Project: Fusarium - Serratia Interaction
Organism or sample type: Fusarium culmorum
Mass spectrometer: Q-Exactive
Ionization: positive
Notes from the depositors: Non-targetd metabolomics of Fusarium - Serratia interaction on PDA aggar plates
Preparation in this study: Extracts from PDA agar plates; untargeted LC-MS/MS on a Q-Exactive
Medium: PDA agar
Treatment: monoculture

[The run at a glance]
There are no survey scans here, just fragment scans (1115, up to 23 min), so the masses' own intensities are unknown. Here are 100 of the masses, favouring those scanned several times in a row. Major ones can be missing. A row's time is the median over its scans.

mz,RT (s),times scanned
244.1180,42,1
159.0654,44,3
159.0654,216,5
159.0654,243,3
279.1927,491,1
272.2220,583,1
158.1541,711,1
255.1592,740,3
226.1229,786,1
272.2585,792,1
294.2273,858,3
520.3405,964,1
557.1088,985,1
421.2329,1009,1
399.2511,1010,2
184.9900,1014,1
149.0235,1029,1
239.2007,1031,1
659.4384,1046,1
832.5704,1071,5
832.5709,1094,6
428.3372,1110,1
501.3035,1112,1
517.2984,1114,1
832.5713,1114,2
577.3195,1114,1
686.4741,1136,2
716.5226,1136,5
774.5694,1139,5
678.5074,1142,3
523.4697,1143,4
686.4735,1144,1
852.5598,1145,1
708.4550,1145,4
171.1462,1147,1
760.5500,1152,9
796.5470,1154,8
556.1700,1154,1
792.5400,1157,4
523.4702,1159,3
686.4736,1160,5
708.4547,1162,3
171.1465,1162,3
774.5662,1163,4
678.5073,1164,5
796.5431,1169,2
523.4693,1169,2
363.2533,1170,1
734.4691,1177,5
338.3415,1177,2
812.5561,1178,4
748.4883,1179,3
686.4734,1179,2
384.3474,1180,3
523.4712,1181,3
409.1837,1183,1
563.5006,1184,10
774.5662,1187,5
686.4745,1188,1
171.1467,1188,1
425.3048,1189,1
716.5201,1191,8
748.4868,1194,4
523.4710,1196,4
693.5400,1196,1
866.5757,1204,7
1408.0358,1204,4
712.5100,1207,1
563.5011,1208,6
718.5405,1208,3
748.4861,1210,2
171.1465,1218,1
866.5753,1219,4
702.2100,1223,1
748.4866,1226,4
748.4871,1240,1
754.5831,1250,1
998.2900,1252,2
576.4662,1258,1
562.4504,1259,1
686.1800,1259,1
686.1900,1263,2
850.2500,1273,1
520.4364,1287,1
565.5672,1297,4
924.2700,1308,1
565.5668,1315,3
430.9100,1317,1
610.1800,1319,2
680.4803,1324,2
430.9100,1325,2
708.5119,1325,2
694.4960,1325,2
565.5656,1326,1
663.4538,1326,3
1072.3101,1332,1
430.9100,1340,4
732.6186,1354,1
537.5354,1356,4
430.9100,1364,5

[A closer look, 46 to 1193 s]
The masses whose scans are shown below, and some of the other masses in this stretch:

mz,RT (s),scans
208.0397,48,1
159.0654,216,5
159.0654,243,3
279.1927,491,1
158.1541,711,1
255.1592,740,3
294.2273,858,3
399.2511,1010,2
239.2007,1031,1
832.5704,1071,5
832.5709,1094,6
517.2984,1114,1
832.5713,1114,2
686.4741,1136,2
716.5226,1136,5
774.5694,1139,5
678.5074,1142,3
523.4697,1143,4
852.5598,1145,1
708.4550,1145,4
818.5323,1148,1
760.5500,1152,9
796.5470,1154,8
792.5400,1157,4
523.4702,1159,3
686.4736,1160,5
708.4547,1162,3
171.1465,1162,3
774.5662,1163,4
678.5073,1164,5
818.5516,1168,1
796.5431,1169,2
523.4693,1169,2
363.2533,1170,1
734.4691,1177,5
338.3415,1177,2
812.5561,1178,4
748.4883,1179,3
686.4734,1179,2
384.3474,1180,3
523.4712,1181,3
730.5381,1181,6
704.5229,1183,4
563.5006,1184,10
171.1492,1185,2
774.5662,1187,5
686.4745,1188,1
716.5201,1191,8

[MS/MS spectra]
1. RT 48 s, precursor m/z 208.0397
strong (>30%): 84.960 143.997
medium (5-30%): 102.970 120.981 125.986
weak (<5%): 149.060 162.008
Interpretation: Likely calcium adduct ion: CaC7H10N3O2+. Confidence 0.80.

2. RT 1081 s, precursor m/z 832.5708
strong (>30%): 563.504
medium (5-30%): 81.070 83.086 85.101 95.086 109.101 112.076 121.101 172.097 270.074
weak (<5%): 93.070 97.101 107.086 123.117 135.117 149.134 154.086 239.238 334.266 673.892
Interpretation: Best ion formula, uncertain: C44H83NO11P+. Confidence 0.57.
Fragment ions: 563.504 C36H67O4+; 270.074 C8H17NO7P+; 172.097 C8H14NO3+; 121.101 C9H13+; 112.076 C6H10NO+; 109.101 C8H13+; 95.086 C7H11+; 85.101 C6H13+; 83.086 C6H11+; 81.070 C6H9+

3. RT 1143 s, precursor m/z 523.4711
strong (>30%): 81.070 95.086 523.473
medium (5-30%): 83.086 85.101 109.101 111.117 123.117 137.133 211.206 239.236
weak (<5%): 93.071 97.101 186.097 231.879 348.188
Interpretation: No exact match. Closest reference: DG 32:0 ([M+H-H2O]+ 551.5034), shifted by -28.0313 (-C2H4). Ion formula C33H63O4+. The formula is firmer than the structure.
Fragment ions: 523.473 precursor; 123.117 C9H15+; 109.101 C8H13+; 97.101 C7H13+; 95.086 C7H11+; 93.071 C7H9+; 85.101 C6H13+; 83.086 C6H11+; 81.070 C6H9+

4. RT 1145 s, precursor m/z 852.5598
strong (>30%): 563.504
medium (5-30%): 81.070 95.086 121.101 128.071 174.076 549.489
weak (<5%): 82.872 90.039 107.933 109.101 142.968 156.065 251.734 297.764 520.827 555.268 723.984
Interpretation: No confident match or formula.

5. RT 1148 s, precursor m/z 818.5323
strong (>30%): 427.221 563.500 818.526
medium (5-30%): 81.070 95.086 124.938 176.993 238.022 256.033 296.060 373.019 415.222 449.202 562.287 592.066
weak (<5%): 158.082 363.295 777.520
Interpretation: Probably PC 36:5;O, C44H78NO9P, as [M+Na]+. This ion alone may not settle the call. Confidence 0.84.
Fragment ions: 818.526 precursor; 176.993 C3H7NaO5P+; 158.082 C7H12NO3+; 95.086 C7H11+; 81.070 C6H9+

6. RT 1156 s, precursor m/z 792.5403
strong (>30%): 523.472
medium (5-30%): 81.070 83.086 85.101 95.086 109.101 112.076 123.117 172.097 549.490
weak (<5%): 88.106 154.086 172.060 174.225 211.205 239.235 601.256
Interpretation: Tentatively CCCCCCCCCCCCCCCC(=O)OCC(COP(=O)(O)OCCNC(=O)CCC(=O)O)OC(=O)CCCCCCCCCCCCCCC or a related isomer (C41H78NO11P, [M+H]+). Confidence 0.51. Class: Glycerophospholipids.
Fragment ions: 549.490 C35H65O4+; 523.472 C33H63O4+; 172.097 C8H14NO3+; 123.117 C9H15+; 112.076 C6H10NO+; 109.101 C8H13+; 95.086 C7H11+; 85.101 C6H13+; 83.086 C6H11+; 81.070 C6H9+

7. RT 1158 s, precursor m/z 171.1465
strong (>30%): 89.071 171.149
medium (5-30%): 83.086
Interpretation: Likely formula C9H18N2O ([M+H]+, ion C9H19N2O+). Confidence 0.86.
Fragment ions: 171.149 precursor; 89.071 C3H9N2O+ loss of C6H10; 83.086 C6H11+ loss of C3H8N2O

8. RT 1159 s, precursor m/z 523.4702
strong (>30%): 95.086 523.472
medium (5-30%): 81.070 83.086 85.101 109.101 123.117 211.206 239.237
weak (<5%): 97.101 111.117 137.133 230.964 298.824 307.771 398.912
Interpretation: Best ion formula, uncertain: C33H63O4+. Confidence 0.66.
Fragment ions: 523.472 precursor; 239.237 C16H31O+; 211.206 C14H27O+; 137.133 C10H17+; 123.117 C9H15+; 111.117 C8H15+; 109.101 C8H13+; 97.101 C7H13+; 95.086 C7H11+; 85.101 C6H13+; 83.086 C6H11+; 81.070 C6H9+

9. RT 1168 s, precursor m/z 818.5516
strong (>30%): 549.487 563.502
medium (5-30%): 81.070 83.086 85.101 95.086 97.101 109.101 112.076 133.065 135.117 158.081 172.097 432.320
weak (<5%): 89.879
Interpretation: Unknown.

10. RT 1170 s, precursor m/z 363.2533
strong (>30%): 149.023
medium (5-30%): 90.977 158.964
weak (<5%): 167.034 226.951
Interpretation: Tentatively Diheptyl phthalate, CCCCCCCOC(=O)c1ccccc1C(=O)OCCCCCCC or a related isomer (C22H34O4, [M+H]+). Confidence 0.56. Class: Benzene and substituted derivatives.
Fragment ions: 149.023 C8H5O3+

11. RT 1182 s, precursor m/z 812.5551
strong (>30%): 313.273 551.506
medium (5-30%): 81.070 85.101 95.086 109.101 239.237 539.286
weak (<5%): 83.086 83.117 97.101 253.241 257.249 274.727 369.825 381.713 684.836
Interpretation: The ion is C41H82NO12S+. Confidence 0.99. Class: Glycerolipids.
Fragment ions: 539.286 C25H47O10S+; 313.273 C19H37O3+; 239.237 C16H31O+; 109.101 C8H13+; 97.101 C7H13+; 95.086 C7H11+; 85.101 C6H13+; 81.070 C6H9+

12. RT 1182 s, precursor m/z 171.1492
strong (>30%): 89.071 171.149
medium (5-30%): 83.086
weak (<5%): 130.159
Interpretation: Likely formula C9H18N2O ([M+H]+, ion C9H19N2O+). Confidence 0.96.
Fragment ions: 171.149 precursor; 89.071 C3H9N2O+ loss of C6H10; 83.086 C6H11+ loss of C3H8N2O

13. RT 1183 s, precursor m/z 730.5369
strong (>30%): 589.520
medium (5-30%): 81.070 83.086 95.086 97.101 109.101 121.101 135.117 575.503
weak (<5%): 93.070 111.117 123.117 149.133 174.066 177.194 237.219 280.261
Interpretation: Lipid: PE 35:2 (C40H76NO8P, [M+H]+).
Fragment ions: 589.520 C38H69O4+; 575.503 C37H67O4+; 135.117 C10H15+; 123.117 C9H15+; 121.101 C9H13+; 109.101 C8H13+; 97.101 C7H13+; 95.086 C7H11+; 93.070 C7H9+; 83.086 C6H11+; 81.070 C6H9+

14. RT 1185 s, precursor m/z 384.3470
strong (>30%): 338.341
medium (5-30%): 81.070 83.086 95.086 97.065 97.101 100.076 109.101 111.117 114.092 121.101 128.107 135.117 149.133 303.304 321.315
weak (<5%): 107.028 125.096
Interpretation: Likely formula C23H45NO3 ([M+H]+, ion C23H46NO3+). Confidence 0.95.
Fragment ions: 338.341 C22H44NO+ loss of CH2O2; 321.315 C22H41O+ loss of CH5NO2; 303.304 C22H39+; 149.133 C11H17+; 135.117 C10H15+; 128.107 C7H14NO+; 125.096 C8H13O+; 121.101 C9H13+; 114.092 C6H12NO+; 111.117 C8H15+; 109.101 C8H13+; 100.076 C5H10NO+; 97.101 C7H13+; 97.065 C6H9O+; 95.086 C7H11+; 83.086 C6H11+; 81.070 C6H9+
Structure candidates for C23H45NO3 [M+H]+, most likely first: 23-amino-23-oxotricosanoic acid, NC(=O)CCCCCCCCCCCCCCCCCCCCCC(=O)O 14%; something else 86%

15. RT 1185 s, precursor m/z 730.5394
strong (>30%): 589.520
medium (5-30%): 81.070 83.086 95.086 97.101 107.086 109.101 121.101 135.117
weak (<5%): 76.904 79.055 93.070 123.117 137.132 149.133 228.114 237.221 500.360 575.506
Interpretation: PE 35:2, C40H76NO8P, [M+H]+; phosphatidylethanolamine by its class-specific fragments.
Fragment ions: 589.520 C38H69O4+; 575.506 C37H67O4+; 135.117 C10H15+; 121.101 C9H13+; 109.101 C8H13+; 107.086 C8H11+; 97.101 C7H13+; 95.086 C7H11+; 93.070 C7H9+; 83.086 C6H11+; 81.070 C6H9+

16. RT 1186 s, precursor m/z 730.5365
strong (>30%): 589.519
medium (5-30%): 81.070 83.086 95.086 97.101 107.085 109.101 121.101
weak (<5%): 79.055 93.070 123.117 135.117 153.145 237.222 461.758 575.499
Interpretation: PE 35:2, C40H76NO8P, [M+H]+; phosphatidylethanolamine by its class-specific fragments.
Fragment ions: 589.519 C38H69O4+; 135.117 C10H15+; 121.101 C9H13+; 109.101 C8H13+; 107.085 C8H11+; 97.101 C7H13+; 95.086 C7H11+; 83.086 C6H11+; 81.070 C6H9+

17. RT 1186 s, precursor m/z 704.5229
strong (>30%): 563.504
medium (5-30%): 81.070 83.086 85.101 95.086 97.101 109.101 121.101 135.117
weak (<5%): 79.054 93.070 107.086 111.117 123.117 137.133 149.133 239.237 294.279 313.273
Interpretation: Level 3: PE 33:1 | C38H74NO8P | [M+H]+.
Fragment ions: 563.504 C36H67O4+; 294.279 C19H36NO+; 135.117 C10H15+; 123.117 C9H15+; 121.101 C9H13+; 109.101 C8H13+; 97.101 C7H13+; 95.086 C7H11+; 85.101 C6H13+; 83.086 C6H11+; 81.070 C6H9+

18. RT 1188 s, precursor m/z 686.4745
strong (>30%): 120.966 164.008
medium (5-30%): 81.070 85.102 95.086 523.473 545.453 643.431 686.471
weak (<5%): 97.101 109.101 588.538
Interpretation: Likely formula C35H70NO8P ([M+Na]+, ion C35H70NNaO8P+). Confidence 0.95. Class: Glycerophospholipids.
Fragment ions: 686.471 precursor; 643.431 C33H65NaO8P+ loss of C2H5N; 545.453 C33H62NaO4+; 164.008 C2H8NNaO4P+; 109.101 C8H13+; 95.086 C7H11+; 85.102 C6H13+; 81.070 C6H9+

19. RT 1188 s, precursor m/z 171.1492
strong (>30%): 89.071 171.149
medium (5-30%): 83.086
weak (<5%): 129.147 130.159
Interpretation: Likely formula C9H18N2O ([M+H]+, ion C9H19N2O+). Confidence 0.95.
Fragment ions: 171.149 precursor; 89.071 C3H9N2O+ loss of C6H10; 83.086 C6H11+ loss of C3H8N2O
Structure candidates for C9H18N2O [M+H]+, most likely first: 3-Cyclohexyl-1,1-dimethylurea, CN(C)C(=O)NC1CCCCC1 27%; 1-cyclohexyl-1-ethylurea, CCN(C(N)=O)C1CCCCC1 5%; something else 68%

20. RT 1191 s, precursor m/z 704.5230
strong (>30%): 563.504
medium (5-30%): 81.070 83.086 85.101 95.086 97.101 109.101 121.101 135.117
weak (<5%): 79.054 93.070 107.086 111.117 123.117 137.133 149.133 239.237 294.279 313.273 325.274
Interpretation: [M+H]+ of PE 33:1, C38H74NO8P (rule-based lipid annotation). Sum composition; the individual chains are not resolved.
Fragment ions: 563.504 C36H67O4+; 294.279 C19H36NO+; 135.117 C10H15+; 123.117 C9H15+; 121.101 C9H13+; 109.101 C8H13+; 97.101 C7H13+; 95.086 C7H11+; 85.101 C6H13+; 83.086 C6H11+; 81.070 C6H9+

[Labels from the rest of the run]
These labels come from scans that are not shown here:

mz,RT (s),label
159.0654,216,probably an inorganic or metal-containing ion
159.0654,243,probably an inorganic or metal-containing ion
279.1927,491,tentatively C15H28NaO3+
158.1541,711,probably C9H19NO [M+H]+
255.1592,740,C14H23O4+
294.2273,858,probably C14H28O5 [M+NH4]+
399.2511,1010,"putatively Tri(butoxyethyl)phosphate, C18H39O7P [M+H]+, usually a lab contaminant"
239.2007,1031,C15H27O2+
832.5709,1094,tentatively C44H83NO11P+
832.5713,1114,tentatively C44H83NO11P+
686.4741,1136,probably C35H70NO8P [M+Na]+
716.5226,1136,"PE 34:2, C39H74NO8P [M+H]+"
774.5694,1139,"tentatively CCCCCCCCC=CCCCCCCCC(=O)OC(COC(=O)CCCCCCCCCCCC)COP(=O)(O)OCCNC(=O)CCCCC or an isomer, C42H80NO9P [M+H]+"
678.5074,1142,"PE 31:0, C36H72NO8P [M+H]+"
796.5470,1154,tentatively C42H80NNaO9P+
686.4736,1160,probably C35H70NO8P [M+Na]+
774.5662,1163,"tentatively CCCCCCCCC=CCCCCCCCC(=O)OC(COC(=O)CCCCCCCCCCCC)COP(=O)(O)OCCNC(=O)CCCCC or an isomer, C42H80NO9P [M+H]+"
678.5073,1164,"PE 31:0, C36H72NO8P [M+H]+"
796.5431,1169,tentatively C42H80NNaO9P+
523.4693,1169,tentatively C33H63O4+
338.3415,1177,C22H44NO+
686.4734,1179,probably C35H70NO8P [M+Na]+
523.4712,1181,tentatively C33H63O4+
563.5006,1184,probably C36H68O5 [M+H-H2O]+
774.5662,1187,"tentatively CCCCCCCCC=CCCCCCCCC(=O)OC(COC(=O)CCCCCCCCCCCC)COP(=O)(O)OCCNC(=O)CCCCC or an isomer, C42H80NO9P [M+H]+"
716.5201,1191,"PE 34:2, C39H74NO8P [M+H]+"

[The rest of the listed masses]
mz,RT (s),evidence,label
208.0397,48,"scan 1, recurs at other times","probably a calcium adduct ion (perhaps background, or a peak's tail)"
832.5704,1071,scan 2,tentatively C44H83NO11P+
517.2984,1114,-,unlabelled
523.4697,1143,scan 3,C33H63O4+
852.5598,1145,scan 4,unlabelled
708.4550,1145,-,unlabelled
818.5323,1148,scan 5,"likely PC 36:5;O, C44H78NO9P [M+Na]+"
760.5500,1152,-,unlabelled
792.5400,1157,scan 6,"tentatively CCCCCCCCCCCCCCCC(=O)OCC(COP(=O)(O)OCCNC(=O)CCC(=O)O)OC(=O)CCCCCCCCCCCCCCC or an isomer, C41H78NO11P [M+H]+"
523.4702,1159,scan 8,tentatively C33H63O4+
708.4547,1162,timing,probably [M+2Na-H]+ of the molecule that gives 686.4736 (C35H70NO8P)
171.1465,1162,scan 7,probably C9H18N2O [M+H]+
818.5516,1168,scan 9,unlabelled
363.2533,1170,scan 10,"tentatively Diheptyl phthalate or an isomer, C22H34O4 [M+H]+, usually a lab contaminant"
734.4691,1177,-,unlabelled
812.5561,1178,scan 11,C41H82NO12S+
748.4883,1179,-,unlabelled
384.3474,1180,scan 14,probably C23H45NO3 [M+H]+
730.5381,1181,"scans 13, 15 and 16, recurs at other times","PE 35:2, C40H76NO8P [M+H]+ (perhaps background, or a peak's tail)"
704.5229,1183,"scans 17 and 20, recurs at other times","PE 33:1, C38H74NO8P [M+H]+ (perhaps background, or a peak's tail)"
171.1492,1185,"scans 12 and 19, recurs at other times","probably C9H18N2O [M+H]+ (perhaps background, or a peak's tail)"
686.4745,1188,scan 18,probably C35H70NO8P [M+Na]+

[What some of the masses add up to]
- At 1160 s, 2 masses probably come from one molecule, C35H70NO8P: 686.4736 [M+Na]+ and 708.4547 [M+2Na-H]+.